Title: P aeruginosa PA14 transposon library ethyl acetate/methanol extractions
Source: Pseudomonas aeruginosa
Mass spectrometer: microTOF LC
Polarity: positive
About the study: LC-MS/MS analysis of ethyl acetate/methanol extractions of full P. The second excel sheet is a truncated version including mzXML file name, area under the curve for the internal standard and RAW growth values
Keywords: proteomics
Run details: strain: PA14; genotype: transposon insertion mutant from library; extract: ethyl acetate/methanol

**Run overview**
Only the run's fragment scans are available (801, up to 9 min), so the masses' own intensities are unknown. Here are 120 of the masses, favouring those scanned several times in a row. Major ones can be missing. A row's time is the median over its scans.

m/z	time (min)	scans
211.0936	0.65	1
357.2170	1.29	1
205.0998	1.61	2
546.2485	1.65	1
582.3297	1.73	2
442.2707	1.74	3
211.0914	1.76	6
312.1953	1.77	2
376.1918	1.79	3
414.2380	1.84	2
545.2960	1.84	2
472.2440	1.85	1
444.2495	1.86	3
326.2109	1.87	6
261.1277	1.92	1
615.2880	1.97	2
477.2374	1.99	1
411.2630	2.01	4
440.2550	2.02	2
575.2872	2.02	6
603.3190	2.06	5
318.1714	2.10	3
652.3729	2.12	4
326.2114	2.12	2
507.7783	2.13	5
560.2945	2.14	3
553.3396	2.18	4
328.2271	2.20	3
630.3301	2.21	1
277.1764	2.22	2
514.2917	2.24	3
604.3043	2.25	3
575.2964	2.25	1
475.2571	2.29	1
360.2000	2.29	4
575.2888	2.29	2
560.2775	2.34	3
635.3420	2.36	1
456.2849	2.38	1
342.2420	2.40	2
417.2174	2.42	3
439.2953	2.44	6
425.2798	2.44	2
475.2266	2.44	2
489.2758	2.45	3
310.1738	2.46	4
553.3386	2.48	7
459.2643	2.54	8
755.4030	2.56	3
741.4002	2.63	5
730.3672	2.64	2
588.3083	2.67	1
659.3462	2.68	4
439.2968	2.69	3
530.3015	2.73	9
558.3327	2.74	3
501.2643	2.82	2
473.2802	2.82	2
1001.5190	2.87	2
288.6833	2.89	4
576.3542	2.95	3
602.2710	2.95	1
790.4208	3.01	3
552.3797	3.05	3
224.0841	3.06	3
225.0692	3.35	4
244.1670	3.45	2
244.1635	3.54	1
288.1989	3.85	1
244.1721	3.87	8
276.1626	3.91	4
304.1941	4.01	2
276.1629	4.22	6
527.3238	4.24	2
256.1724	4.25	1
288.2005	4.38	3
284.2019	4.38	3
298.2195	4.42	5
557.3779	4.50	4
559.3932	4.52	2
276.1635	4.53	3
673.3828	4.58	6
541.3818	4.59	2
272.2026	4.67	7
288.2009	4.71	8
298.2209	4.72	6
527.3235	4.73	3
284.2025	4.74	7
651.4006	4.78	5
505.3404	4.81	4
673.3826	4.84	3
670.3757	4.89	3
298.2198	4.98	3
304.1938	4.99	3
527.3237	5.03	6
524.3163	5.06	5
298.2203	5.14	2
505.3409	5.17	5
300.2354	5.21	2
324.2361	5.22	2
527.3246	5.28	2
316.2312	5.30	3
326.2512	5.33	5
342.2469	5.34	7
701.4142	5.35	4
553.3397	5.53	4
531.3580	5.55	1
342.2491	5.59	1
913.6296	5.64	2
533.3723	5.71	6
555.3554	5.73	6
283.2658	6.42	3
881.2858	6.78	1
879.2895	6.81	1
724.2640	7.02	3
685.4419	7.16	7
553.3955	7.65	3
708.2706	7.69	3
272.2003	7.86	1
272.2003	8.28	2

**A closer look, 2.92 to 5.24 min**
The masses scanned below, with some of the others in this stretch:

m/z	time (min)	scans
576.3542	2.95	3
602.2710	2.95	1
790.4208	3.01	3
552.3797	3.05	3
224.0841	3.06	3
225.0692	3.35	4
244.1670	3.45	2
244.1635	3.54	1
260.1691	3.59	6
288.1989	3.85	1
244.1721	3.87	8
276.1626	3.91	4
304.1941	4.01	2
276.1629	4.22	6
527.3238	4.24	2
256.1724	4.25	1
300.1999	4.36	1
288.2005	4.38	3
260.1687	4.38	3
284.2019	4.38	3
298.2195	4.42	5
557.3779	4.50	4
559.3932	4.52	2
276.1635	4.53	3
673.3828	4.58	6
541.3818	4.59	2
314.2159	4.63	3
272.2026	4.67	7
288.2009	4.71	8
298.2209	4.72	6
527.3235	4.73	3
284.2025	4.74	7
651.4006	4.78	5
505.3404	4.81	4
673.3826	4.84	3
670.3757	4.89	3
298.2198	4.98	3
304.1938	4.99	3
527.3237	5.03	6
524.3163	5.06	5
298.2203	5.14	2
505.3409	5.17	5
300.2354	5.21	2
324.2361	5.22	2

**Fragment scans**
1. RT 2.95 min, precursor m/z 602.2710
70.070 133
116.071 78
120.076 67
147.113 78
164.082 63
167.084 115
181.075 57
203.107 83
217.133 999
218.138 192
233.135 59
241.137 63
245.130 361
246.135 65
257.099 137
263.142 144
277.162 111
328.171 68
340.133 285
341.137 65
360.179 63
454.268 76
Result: Likely formula C29H39N5O7S ([M+H]+, ion C29H40N5O7S+). This scan alone may not settle the call.
Annotated peaks:
- 217.133 = C13H17N2O+
- 203.107 = C13H15O2+
- 164.082 = C8H10N3O+
- 147.113 = C6H15N2O2+
- 120.076 = C3H10N3O2+
- 116.071 = C5H10NO2+
Possible structures for C29H39N5O7S [M+H]+ (probability):
- CSCCC(NC(=O)C1CCC(=O)N1)C(=O)N1CCCC1C(=O)NC(Cc1ccccc1)C(=O)N1CCCC1C(=O)O (in silico), p=0.16
- not listed, p=0.84

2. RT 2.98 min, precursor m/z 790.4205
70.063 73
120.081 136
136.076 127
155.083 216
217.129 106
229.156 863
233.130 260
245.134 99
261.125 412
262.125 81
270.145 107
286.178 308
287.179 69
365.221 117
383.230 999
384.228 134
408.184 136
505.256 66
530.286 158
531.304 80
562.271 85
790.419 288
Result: [M+H]+ of C41H55N7O9; a weak lead is CCC(C)C(NC(=O)C1CCCN1C(=O)CNC(=O)C1CCCN1C(=O)C(Cc1ccccc1)NC(=O)C1CCCN1C(=O)C(N)Cc1ccc(O)cc1)C(=O)O or something close to it.
Annotated peaks:
- 790.419 = C41H56N7O9+ precursor
- 217.129 = C8H17N4O3+
- 155.083 = C7H11N2O2+
- 136.076 = C8H10NO+
- 120.081 = C8H10N+

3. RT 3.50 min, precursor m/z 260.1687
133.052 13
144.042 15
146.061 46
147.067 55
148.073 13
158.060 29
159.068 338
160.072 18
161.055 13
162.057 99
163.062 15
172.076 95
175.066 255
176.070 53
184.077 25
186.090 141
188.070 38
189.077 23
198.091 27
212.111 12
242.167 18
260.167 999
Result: Likely calcium adduct ion: CaC15H26N+.

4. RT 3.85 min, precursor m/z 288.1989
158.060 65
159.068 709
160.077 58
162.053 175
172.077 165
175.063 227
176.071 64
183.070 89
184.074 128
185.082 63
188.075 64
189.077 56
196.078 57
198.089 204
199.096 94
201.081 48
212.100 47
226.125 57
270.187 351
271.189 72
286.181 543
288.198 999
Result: Ion formula probably C18H26NO2+.
Annotated peaks:
- 288.198 = C18H26NO2+ precursor
- 270.187 = C18H24NO+
- 176.071 = C10H10NO2+
- 172.077 = C11H10NO+
- 160.077 = C10H10NO+
- 158.060 = C10H8NO+

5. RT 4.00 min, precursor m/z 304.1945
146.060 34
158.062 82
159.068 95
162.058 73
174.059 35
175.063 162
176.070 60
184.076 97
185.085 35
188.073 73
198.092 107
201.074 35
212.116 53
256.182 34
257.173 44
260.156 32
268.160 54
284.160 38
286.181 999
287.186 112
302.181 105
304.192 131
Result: Ion formula probably C18H26NO3+.
Annotated peaks:
- 304.192 = C18H26NO3+ precursor
- 286.181 = C18H24NO2+
- 176.070 = C10H10NO2+

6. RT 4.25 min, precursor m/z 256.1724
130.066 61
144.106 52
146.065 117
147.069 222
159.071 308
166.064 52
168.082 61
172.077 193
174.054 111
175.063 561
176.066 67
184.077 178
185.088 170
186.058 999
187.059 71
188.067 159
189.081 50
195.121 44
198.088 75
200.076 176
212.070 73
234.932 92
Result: The ion is C17H22NO+. Some main peaks are unassigned, so the spectrum may be mixed.

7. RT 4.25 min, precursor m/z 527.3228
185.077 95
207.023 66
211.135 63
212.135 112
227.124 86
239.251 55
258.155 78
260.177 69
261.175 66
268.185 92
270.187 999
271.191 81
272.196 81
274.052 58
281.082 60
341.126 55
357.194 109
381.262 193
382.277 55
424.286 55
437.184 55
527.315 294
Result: Ion formula probably C26H48NaO9+. This scan alone may not settle the call. Some main peaks are unassigned, so the spectrum may be mixed.

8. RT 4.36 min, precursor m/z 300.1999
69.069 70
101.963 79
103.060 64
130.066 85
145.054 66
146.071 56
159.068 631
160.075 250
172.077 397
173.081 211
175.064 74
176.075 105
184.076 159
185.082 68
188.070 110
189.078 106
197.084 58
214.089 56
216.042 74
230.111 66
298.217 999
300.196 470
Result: Likely calcium adduct ion: CaC18H30N+.

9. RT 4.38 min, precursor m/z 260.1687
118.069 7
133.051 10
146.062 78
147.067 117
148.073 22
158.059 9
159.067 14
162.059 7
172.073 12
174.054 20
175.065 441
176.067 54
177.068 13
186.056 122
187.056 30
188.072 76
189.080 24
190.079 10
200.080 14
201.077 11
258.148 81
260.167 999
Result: Likely formula C16H21NO2 ([M+H]+, ion C16H22NO2+).

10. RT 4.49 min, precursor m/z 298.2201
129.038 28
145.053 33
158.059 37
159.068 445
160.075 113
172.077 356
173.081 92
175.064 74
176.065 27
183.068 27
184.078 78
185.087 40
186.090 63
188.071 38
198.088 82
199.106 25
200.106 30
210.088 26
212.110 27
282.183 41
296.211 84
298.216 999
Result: [M+H]+ of C20H27NO; a weak lead is CCCCCCCCC=CCc1cc(=O)c2ccccc2[nH]1 or something close to it. Class: Quinolines and derivatives.
Annotated peaks:
- 298.216 = C20H28NO+ precursor
- 282.183 = C19H24NO+
- 200.106 = C13H14NO+
- 186.090 = C12H12NO+
- 172.077 = C11H10NO+
- 160.075 = C10H10NO+
- 158.059 = C10H8NO+
Possible structures for C20H27NO [M+H]+ (probability):
- CCCCCCCCC=CCc1cc(=O)c2ccccc2[nH]1, p=0.50
- 2-[(E)-dec-1-enyl]-1-methylquinolin-4-one, CCCCCCCCC=Cc1cc(=O)c2ccccc2n1C, p=0.06
- 2-octyl-1-prop-1-enylquinolin-4-one, CC=Cn1c(CCCCCCCC)cc(=O)c2ccccc21, p=0.04
- not listed, p=0.40

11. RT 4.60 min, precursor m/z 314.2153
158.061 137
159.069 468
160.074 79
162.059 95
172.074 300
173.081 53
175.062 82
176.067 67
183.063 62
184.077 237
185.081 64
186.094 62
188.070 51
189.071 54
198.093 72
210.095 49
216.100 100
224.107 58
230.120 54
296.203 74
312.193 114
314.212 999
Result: Likely formula C20H27NO2 ([M+H]+, ion C20H28NO2+).
Annotated peaks:
- 314.212 = C20H28NO2+ precursor
- 296.203 = C20H26NO+
- 230.120 = C14H16NO2+
- 216.100 = C13H14NO2+
- 198.093 = C13H12NO+
- 188.070 = C11H10NO2+
- 184.077 = C12H10NO+
- 172.074 = C11H10NO+
- 158.061 = C10H8NO+

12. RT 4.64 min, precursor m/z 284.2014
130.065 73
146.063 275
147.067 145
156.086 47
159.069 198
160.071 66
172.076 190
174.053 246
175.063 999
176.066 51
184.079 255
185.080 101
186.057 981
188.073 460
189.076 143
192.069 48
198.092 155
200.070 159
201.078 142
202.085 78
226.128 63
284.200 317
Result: Likely calcium adduct ion: CaC13H30N3O+.

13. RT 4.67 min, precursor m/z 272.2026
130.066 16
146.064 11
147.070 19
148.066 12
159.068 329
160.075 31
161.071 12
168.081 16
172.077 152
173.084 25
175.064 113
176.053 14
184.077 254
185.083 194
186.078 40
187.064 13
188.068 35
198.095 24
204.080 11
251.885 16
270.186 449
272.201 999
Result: Tentatively 2-Nonylquinolin-4(1h)-One, CCCCCCCCCc1cc(=O)c2ccccc2[nH]1 (C18H25NO, [M+H]+).

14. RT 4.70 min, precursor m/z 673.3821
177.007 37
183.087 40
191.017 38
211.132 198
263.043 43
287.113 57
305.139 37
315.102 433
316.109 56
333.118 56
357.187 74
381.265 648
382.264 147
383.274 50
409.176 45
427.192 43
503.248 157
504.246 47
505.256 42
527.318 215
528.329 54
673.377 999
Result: [M+Na]+ of C32H58O13; a weak lead is Rha-Rha-C10-C10, CCCCCCCC(CC(=O)O)OC(=O)CC(CCCCCCC)OC1OC(C)C(O)C(O)C1OC1OC(C)C(O)C(O)C1O or something close to it. Class: Fatty Acyls.
Annotated peaks:
- 673.377 = C32H58NaO13+ precursor
- 527.318 = C26H48NaO9+
- 505.256 = C22H42NaO11+
- 427.192 = C19H32NaO9+
- 383.274 = C20H40NaO5+
- 263.043 = C9H11O9+
- 183.087 = C6H15O6+

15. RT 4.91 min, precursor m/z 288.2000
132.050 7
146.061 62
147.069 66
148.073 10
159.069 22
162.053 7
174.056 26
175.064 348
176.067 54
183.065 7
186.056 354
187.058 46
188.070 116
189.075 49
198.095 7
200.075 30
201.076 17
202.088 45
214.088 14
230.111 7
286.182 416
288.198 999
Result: Likely calcium adduct ion: CaC17H30N+.

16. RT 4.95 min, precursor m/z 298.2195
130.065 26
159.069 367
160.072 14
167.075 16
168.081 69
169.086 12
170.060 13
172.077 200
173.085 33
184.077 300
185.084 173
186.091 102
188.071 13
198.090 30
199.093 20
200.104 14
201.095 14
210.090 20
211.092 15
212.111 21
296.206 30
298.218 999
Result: [M+H]+ of C20H27NO; a weak lead is CCCCCCCCC=CCc1cc(=O)c2ccccc2[nH]1 or something close to it. Class: Quinolines and derivatives. This scan alone may not settle the call.
Annotated peaks:
- 298.218 = C20H28NO+ precursor
- 198.090 = C13H12NO+
- 186.091 = C12H12NO+
- 184.077 = C12H10NO+
- 172.077 = C11H10NO+
- 168.081 = C12H10N+
- 130.065 = C9H8N+
Possible structures for C20H27NO [M+H]+ (probability):
- CCCCCCCCC=CCc1cc(=O)c2ccccc2[nH]1, p=0.47
- 2-[(E)-dec-1-enyl]-1-methylquinolin-4-one, CCCCCCCCC=Cc1cc(=O)c2ccccc2n1C, p=0.05
- 2-octyl-1-prop-1-enylquinolin-4-one, CC=Cn1c(CCCCCCCC)cc(=O)c2ccccc21, p=0.04
- not listed, p=0.44

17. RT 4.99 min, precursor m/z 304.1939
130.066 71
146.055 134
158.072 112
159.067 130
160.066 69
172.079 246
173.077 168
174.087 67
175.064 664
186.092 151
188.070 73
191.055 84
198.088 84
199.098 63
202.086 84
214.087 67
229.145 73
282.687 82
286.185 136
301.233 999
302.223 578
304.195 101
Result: The ion is C18H26NO3+. This scan alone may not settle the call. Some main peaks are unassigned, so the spectrum may be mixed.

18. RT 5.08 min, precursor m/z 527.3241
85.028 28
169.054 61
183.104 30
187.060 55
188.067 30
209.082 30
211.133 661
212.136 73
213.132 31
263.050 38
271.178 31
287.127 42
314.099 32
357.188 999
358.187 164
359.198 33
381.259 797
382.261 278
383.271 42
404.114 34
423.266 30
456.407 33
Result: Likely Rha-C10-C10, CCCCCCCC(CC(=O)O)OC(=O)CC(CCCCCCC)OC1OC(C)C(O)C(O)C1O or a close isomer (C26H48O9, [M+Na]+). Class: Fatty Acyls.
Annotated peaks:
- 381.259 = C20H38NaO5+

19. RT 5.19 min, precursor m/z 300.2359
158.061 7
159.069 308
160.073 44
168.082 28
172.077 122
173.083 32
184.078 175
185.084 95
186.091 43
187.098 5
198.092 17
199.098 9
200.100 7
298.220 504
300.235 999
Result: The ion is C20H30NO+.

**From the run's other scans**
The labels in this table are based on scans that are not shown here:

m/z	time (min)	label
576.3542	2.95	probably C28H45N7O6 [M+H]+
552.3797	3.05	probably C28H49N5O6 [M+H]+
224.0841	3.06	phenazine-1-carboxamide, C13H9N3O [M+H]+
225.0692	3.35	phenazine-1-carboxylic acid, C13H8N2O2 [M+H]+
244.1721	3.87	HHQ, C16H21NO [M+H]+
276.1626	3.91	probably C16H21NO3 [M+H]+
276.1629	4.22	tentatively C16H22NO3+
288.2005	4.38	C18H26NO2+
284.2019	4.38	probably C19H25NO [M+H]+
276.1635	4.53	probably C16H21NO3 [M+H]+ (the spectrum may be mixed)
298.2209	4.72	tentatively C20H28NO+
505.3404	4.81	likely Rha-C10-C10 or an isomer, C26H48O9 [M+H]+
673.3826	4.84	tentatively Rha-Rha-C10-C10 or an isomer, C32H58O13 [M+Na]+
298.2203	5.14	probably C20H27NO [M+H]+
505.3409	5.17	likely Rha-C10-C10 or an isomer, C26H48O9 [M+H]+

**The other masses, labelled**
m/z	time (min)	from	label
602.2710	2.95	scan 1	probably C29H39N5O7S [M+H]+
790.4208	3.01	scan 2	tentatively CCC(C)C(NC(=O)C1CCCN1C(=O)CNC(=O)C1CCCN1C(=O)C(Cc1ccccc1)NC(=O)C1CCCN1C(=O)C(N)Cc1ccc(O)cc1)C(=O)O or an isomer, C41H55N7O9 [M+H]+
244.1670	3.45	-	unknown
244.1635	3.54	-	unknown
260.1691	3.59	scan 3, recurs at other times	probably a calcium adduct ion (perhaps background, or a peak's tail)
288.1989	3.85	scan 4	tentatively C18H26NO2+
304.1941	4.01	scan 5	tentatively C18H26NO3+
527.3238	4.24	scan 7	tentatively C26H48NaO9+ (the spectrum may be mixed)
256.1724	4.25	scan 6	probably C17H22NO+ (the spectrum may be mixed)
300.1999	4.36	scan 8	probably a calcium adduct ion
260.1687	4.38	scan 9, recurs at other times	probably C16H21NO2 [M+H]+ (perhaps background, or a peak's tail)
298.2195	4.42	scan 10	tentatively CCCCCCCCC=CCc1cc(=O)c2ccccc2[nH]1 or an isomer, C20H27NO [M+H]+
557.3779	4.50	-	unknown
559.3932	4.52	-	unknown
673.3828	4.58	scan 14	tentatively Rha-Rha-C10-C10 or an isomer, C32H58O13 [M+Na]+
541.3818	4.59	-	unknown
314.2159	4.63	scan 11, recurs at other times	probably C20H27NO2 [M+H]+ (perhaps background, or a peak's tail)
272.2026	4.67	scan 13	tentatively 2-Nonylquinolin-4(1h)-One, C18H25NO [M+H]+
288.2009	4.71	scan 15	probably a calcium adduct ion
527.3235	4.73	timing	probably [M+Na]+ of the molecule that gives 505.3404 (likely Rha-C10-C10 or an isomer)
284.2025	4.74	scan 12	probably a calcium adduct ion
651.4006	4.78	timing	probably [M+H]+ of the molecule that gives 673.3826 (tentatively Rha-Rha-C10-C10 or an isomer)
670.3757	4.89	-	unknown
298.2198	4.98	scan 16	tentatively CCCCCCCCC=CCc1cc(=O)c2ccccc2[nH]1 or an isomer, C20H27NO [M+H]+
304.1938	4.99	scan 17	probably C18H26NO3+ (the spectrum may be mixed)
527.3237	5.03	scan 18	likely Rha-C10-C10 or an isomer, C26H48O9 [M+Na]+
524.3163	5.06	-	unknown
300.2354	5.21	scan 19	probably C20H30NO+
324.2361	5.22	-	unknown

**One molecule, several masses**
- At 4.81 min, 2 masses probably come from one molecule, likely Rha-C10-C10 or an isomer (C26H48O9): 505.3404 [M+H]+ and 527.3235 [M+Na]+.
- At 4.84 min, 2 masses probably come from one molecule, tentatively Rha-Rha-C10-C10 or an isomer (C32H58O13): 673.3826 [M+Na]+ and 651.4006 [M+H]+.